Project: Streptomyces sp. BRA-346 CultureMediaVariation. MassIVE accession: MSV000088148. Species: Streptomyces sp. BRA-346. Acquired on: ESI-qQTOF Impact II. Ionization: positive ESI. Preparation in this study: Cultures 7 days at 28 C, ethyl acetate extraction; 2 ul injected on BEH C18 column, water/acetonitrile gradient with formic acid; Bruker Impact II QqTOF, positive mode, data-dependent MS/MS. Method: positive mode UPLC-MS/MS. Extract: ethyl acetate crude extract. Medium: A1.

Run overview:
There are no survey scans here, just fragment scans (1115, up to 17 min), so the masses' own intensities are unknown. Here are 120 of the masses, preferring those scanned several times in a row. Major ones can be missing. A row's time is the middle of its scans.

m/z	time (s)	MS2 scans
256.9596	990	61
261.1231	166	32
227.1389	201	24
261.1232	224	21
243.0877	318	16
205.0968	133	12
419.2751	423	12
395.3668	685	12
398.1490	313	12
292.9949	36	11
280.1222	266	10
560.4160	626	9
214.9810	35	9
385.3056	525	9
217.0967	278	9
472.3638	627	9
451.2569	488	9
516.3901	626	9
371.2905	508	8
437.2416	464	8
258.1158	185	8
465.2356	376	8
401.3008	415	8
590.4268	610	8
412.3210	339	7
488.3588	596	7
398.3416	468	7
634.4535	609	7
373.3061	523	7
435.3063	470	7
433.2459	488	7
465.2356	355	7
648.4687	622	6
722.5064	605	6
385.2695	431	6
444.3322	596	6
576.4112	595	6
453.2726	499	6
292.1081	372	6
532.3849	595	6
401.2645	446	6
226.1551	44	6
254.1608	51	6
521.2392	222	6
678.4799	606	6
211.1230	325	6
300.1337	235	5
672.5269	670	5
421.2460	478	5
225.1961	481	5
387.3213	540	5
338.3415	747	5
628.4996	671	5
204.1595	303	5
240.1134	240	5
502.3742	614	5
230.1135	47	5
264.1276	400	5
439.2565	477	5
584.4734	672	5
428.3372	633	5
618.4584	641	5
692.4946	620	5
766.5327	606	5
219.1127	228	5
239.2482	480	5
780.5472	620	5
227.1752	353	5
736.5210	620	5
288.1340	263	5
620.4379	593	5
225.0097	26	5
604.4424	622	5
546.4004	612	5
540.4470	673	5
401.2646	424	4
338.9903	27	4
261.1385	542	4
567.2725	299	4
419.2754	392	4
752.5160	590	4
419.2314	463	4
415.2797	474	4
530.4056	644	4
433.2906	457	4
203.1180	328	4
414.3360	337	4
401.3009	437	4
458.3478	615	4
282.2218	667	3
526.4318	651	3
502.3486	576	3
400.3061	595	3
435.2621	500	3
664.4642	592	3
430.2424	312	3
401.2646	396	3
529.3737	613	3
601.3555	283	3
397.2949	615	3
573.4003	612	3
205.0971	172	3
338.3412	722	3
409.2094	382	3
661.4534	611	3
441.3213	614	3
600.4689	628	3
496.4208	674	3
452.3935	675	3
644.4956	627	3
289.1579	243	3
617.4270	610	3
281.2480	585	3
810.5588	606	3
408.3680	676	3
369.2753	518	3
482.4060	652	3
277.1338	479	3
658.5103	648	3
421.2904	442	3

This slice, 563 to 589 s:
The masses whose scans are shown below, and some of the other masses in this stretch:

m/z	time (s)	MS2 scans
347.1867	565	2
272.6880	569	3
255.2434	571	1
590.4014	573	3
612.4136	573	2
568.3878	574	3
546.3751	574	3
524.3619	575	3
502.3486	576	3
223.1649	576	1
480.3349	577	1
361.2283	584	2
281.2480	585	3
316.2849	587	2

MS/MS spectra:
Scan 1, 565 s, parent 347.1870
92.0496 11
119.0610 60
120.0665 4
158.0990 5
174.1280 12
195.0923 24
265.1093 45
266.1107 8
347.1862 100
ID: Ion C21H23N4O+, likely [M+H]+ of C21H22N4O; structure open. Confidence 0.90.
Peaks: m/z 347.1862 C21H23N4O+ (precursor); m/z 265.1093 C15H13N4O+; m/z 195.0923 C13H11N2+; m/z 174.1280 C12H16N+; m/z 119.0610 C7H7N2+; m/z 92.0496 C6H6N+

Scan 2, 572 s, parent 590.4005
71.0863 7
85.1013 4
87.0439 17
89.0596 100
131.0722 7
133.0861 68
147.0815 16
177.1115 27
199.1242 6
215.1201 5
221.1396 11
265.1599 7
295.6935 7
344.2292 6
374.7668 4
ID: Fragments with one fitting formula: 133.0861 C6H13O3+, 89.0596 C4H9O2+, 87.0439 C4H7O2+. Commonly read as 133.0861 (polyethylene glycol unit), 89.0596 (polyethylene glycol unit), though other structures fit. Formula: undetermined. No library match.

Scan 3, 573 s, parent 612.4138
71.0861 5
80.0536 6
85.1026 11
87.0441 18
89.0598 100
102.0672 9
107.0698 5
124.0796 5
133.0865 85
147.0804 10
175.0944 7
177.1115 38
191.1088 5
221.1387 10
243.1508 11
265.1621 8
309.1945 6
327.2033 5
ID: Fragments with one fitting formula: 133.0865 C6H13O3+, 107.0698 C4H11O3+, 89.0598 C4H9O2+, 87.0441 C4H7O2+, 71.0861 C5H11+. Commonly read as 133.0865 (polyethylene glycol unit), 89.0598 (polyethylene glycol unit), though other structures fit. Formula: undetermined. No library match.

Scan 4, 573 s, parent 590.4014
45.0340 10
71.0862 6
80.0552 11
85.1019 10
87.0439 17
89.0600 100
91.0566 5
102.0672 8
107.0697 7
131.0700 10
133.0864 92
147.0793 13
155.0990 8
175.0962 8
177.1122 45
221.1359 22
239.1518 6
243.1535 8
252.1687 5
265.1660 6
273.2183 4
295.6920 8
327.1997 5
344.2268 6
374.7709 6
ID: Fragments with one fitting formula: 133.0864 C6H13O3+, 107.0697 C4H11O3+, 89.0600 C4H9O2+, 87.0439 C4H7O2+, 85.1019 C6H13+, 71.0862 C5H11+, 45.0340 C2H5O+. Commonly read as 133.0864 (polyethylene glycol unit), 89.0600 (polyethylene glycol unit), though other structures fit. Formula: undetermined. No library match.

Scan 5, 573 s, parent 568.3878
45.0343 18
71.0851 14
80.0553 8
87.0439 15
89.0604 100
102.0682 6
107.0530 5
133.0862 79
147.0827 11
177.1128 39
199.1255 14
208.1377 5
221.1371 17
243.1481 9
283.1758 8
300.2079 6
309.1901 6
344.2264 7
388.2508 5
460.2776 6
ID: Fragments with one fitting formula: 133.0862 C6H13O3+, 89.0604 C4H9O2+, 87.0439 C4H7O2+, 71.0851 C5H11+, 45.0343 C2H5O+. Commonly read as 133.0862 (polyethylene glycol unit), 89.0604 (polyethylene glycol unit), though other structures fit. Formula: undetermined. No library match.

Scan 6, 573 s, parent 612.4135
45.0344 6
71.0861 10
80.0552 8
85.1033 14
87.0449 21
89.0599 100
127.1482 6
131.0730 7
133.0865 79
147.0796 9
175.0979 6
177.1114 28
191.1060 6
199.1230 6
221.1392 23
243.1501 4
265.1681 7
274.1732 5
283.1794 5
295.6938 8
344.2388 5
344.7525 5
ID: Fragments with one fitting formula: 133.0865 C6H13O3+, 127.1482 C9H19+, 89.0599 C4H9O2+, 71.0861 C5H11+. Commonly read as 133.0865 (polyethylene glycol unit), 89.0599 (polyethylene glycol unit), though other structures fit. Formula: undetermined. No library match.

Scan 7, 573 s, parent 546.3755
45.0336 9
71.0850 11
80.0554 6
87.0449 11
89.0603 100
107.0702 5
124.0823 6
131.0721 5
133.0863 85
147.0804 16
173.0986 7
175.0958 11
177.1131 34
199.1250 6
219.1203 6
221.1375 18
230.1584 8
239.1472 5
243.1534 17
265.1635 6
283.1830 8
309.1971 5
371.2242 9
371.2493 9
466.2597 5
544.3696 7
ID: Fragments with one fitting formula: 133.0863 C6H13O3+, 107.0702 C4H11O3+, 89.0603 C4H9O2+, 71.0850 C5H11+, 45.0336 C2H5O+. Commonly read as 133.0863 (polyethylene glycol unit), 89.0603 (polyethylene glycol unit), though other structures fit. Formula: undetermined. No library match.

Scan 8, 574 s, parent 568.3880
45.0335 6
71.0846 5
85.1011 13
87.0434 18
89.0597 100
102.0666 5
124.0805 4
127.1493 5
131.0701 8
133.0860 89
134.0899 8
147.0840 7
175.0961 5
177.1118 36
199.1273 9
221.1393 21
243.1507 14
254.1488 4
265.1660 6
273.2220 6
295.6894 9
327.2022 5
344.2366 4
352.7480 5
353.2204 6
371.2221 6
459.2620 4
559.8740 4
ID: Fragments with one fitting formula: 133.0860 C6H13O3+, 89.0597 C4H9O2+, 87.0434 C4H7O2+, 85.1011 C6H13+, 45.0335 C2H5O+. Commonly read as 133.0860 (polyethylene glycol unit), 89.0597 (polyethylene glycol unit), though other structures fit. Formula: undetermined. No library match.

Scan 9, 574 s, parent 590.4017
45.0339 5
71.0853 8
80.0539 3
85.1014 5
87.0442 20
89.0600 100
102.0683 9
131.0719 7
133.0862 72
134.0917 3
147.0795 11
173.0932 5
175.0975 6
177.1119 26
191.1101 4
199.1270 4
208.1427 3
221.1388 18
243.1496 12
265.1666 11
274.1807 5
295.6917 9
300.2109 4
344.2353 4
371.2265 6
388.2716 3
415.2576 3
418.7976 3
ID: Fragments with one fitting formula: 133.0862 C6H13O3+, 89.0600 C4H9O2+, 87.0442 C4H7O2+, 85.1014 C6H13+, 71.0853 C5H11+, 45.0339 C2H5O+. Commonly read as 133.0862 (polyethylene glycol unit), 89.0600 (polyethylene glycol unit), though other structures fit. Formula candidates: C29H56N3O9+, score 0.17. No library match.

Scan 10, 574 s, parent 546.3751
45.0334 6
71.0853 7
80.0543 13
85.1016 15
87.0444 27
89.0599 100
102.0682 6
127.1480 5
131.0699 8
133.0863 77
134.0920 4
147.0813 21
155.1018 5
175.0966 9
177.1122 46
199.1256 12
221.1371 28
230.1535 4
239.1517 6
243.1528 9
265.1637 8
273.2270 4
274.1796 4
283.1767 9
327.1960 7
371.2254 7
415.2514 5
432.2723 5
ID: Fragments with one fitting formula: 133.0863 C6H13O3+, 127.1480 C9H19+, 89.0599 C4H9O2+, 87.0444 C4H7O2+, 85.1016 C6H13+, 71.0853 C5H11+, 45.0334 C2H5O+. Commonly read as 133.0863 (polyethylene glycol unit), 89.0599 (polyethylene glycol unit), though other structures fit. Formula candidates: C27H52N3O8+, score 0.15. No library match.

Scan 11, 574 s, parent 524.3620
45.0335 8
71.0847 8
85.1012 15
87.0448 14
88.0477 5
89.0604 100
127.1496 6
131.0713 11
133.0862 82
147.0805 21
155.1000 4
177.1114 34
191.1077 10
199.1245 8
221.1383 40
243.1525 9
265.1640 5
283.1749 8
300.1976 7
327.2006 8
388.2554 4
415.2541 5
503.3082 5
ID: Fragments with one fitting formula: 133.0862 C6H13O3+, 89.0604 C4H9O2+, 87.0448 C4H7O2+, 85.1012 C6H13+, 71.0847 C5H11+, 45.0335 C2H5O+. Commonly read as 133.0862 (polyethylene glycol unit), 89.0604 (polyethylene glycol unit), though other structures fit. Formula: undetermined. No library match.

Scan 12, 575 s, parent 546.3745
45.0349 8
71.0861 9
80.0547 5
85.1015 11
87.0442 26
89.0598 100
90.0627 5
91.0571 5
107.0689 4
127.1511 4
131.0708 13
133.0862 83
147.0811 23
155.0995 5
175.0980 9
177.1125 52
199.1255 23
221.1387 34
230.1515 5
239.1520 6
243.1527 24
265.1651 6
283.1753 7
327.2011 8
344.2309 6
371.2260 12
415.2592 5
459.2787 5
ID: Fragments with one fitting formula: 133.0862 C6H13O3+, 131.0708 C6H11O3+, 89.0598 C4H9O2+, 87.0442 C4H7O2+, 85.1015 C6H13+, 71.0861 C5H11+. Commonly read as 133.0862 (polyethylene glycol unit), 89.0598 (polyethylene glycol unit), though other structures fit. Formula candidates: C27H52N3O8+, score 0.19. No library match.

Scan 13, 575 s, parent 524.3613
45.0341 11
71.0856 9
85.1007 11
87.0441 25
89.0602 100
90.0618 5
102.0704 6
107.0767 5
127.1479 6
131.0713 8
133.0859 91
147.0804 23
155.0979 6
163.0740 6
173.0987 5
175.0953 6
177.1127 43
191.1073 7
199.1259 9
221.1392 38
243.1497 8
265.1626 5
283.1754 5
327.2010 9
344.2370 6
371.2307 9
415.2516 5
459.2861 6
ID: Fragments with one fitting formula: 133.0859 C6H13O3+, 127.1479 C9H19+, 89.0602 C4H9O2+, 87.0441 C4H7O2+, 85.1007 C6H13+, 71.0856 C5H11+, 45.0341 C2H5O+. Commonly read as 133.0859 (polyethylene glycol unit), 89.0602 (polyethylene glycol unit), though other structures fit. Formula: undetermined. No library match.

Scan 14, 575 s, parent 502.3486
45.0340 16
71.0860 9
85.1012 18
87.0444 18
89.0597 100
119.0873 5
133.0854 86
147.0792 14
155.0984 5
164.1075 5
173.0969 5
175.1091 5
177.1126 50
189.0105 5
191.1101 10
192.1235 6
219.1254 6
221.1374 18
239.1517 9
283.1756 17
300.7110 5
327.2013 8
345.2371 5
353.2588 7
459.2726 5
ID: Best ion formula, uncertain: C25H48N3O7+. Another ion of the same compound would help confirm this. Confidence 0.71.
Peaks: m/z 353.2588 C23H33N2O+; m/z 345.2371 C17H33N2O5+; m/z 283.1756 C12H27O7+; m/z 192.1235 C8H18NO4+; m/z 173.0969 C12H13O+; m/z 164.1075 C10H14NO+; m/z 147.0792 C8H9N3+•; m/z 87.0444 C4H7O2+; m/z 85.1012 C6H13+; m/z 71.0860 C5H11+; m/z 45.0340 C2H5O+

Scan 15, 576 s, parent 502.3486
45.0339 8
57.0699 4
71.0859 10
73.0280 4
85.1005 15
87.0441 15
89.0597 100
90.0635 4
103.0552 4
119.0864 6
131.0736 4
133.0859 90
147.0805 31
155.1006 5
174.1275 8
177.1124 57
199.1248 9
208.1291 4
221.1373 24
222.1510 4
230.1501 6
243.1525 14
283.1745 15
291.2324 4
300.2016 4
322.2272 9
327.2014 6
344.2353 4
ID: Best ion formula, uncertain: C25H48N3O7+. Another ion of the same compound would help confirm this. Confidence 0.55.
Peaks: m/z 283.1745 C12H27O7+; m/z 230.1501 C10H20N3O3+; m/z 208.1291 C7H18N3O4+; m/z 174.1275 C12H16N+; m/z 147.0805 C10H11O+; m/z 119.0864 C9H11+; m/z 87.0441 C4H7O2+; m/z 85.1005 C6H13+; m/z 71.0859 C5H11+; m/z 45.0339 C2H5O+

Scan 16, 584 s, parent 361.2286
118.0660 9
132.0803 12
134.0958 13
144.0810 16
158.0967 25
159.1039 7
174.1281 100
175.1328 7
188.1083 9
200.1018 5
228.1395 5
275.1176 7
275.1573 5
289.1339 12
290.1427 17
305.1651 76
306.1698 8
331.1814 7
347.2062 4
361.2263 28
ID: The ion is C24H29N2O+. Confidence 0.97.
Peaks: m/z 361.2263 C24H29N2O+ (precursor); m/z 331.1814 C22H23N2O+; m/z 305.1651 C20H21N2O+; m/z 290.1427 C19H18N2O+•; m/z 289.1339 C19H17N2O+; m/z 275.1176 C18H15N2O+; m/z 174.1281 C12H16N+; m/z 158.0967 C11H12N+; m/z 144.0810 C10H10N+; m/z 134.0958 C9H12N+; m/z 132.0803 C9H10N+; m/z 118.0660 C8H8N+

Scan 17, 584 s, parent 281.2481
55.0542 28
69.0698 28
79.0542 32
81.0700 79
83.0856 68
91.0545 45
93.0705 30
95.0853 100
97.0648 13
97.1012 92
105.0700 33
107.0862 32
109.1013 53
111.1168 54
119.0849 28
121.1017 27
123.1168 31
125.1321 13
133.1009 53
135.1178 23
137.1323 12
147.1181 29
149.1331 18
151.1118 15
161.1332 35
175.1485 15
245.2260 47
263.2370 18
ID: The ion is C18H33O2+. Confidence 1.00. Class: Fatty Acyls.
Peaks: m/z 263.2370 C18H31O+; m/z 245.2260 C18H29+; m/z 151.1118 C10H15O+; m/z 149.1331 C11H17+; m/z 137.1323 C10H17+; m/z 133.1009 C10H13+; m/z 125.1321 C9H17+; m/z 123.1168 C9H15+; m/z 121.1017 C9H13+; m/z 119.0849 C9H11+; m/z 111.1168 C8H15+; m/z 109.1013 C8H13+; m/z 107.0862 C8H11+; m/z 105.0700 C8H9+; m/z 97.1012 C7H13+; m/z 97.0648 C6H9O+; m/z 95.0853 C7H11+; m/z 93.0705 C7H9+; m/z 91.0545 C7H7+; m/z 83.0856 C6H11+; m/z 81.0700 C6H9+; m/z 79.0542 C6H7+; m/z 69.0698 C5H9+; m/z 55.0542 C4H7+

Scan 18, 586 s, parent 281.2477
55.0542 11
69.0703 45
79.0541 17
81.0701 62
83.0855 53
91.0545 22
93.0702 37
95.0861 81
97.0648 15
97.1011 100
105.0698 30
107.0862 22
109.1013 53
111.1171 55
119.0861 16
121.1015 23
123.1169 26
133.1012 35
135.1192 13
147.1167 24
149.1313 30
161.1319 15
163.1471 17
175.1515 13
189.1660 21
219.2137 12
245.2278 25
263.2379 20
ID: The ion is C18H33O2+. Confidence 1.00. Class: Fatty Acyls.
Peaks: m/z 263.2379 C18H31O+; m/z 163.1471 C12H19+; m/z 147.1167 C11H15+; m/z 133.1012 C10H13+; m/z 123.1169 C9H15+; m/z 121.1015 C9H13+; m/z 119.0861 C9H11+; m/z 111.1171 C8H15+; m/z 109.1013 C8H13+; m/z 107.0862 C8H11+; m/z 105.0698 C8H9+; m/z 97.1011 C7H13+; m/z 97.0648 C6H9O+; m/z 95.0861 C7H11+; m/z 93.0702 C7H9+; m/z 91.0545 C7H7+; m/z 83.0855 C6H11+; m/z 81.0701 C6H9+; m/z 79.0541 C6H7+; m/z 69.0703 C5H9+; m/z 55.0542 C4H7+

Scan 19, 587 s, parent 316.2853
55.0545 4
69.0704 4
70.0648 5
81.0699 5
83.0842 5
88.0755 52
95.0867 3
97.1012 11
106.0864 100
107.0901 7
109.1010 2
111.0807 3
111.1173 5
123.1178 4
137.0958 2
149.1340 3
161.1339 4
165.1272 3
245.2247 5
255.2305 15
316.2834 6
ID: [M+H]+ of C18H37NO3; probably N,N-bis(2-hydroxyethyl)tetradecanamide, CCCCCCCCCCCCCC(=O)N(CCO)CCO or a near isomer. Confidence 0.71. Class: Fatty Acyls.
Peaks: m/z 316.2834 C18H38NO3+ (precursor); m/z 111.1173 C8H15+; m/z 106.0864 C4H12NO2+; m/z 97.1012 C7H13+; m/z 88.0755 C4H10NO+; m/z 81.0699 C6H9+; m/z 70.0648 C4H8N+; m/z 55.0545 C4H7+

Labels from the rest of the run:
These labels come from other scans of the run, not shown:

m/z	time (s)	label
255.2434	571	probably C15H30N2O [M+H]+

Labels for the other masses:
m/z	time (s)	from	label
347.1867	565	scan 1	probably C21H22N4O [M+H]+
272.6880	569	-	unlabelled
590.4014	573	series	probably an ethoxylated polymer, in a series 44.026 Da apart in neutral mass
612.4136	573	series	probably an ethoxylated polymer, in a series 44.026 Da apart in neutral mass
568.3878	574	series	probably an ethoxylated polymer, in a series 44.026 Da apart in neutral mass
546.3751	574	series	probably an ethoxylated polymer, in a series 44.026 Da apart in neutral mass
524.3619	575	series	probably an ethoxylated polymer, in a series 44.026 Da apart in neutral mass
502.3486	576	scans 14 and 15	tentatively C25H48N3O7+
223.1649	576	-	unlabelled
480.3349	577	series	probably an ethoxylated polymer, in a series 44.026 Da apart in neutral mass
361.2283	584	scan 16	C24H29N2O+
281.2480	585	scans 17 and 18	C18H33O2+
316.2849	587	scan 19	likely N,N-bis(2-hydroxyethyl)tetradecanamide or an isomer, C18H37NO3 [M+H]+, usually a lab contaminant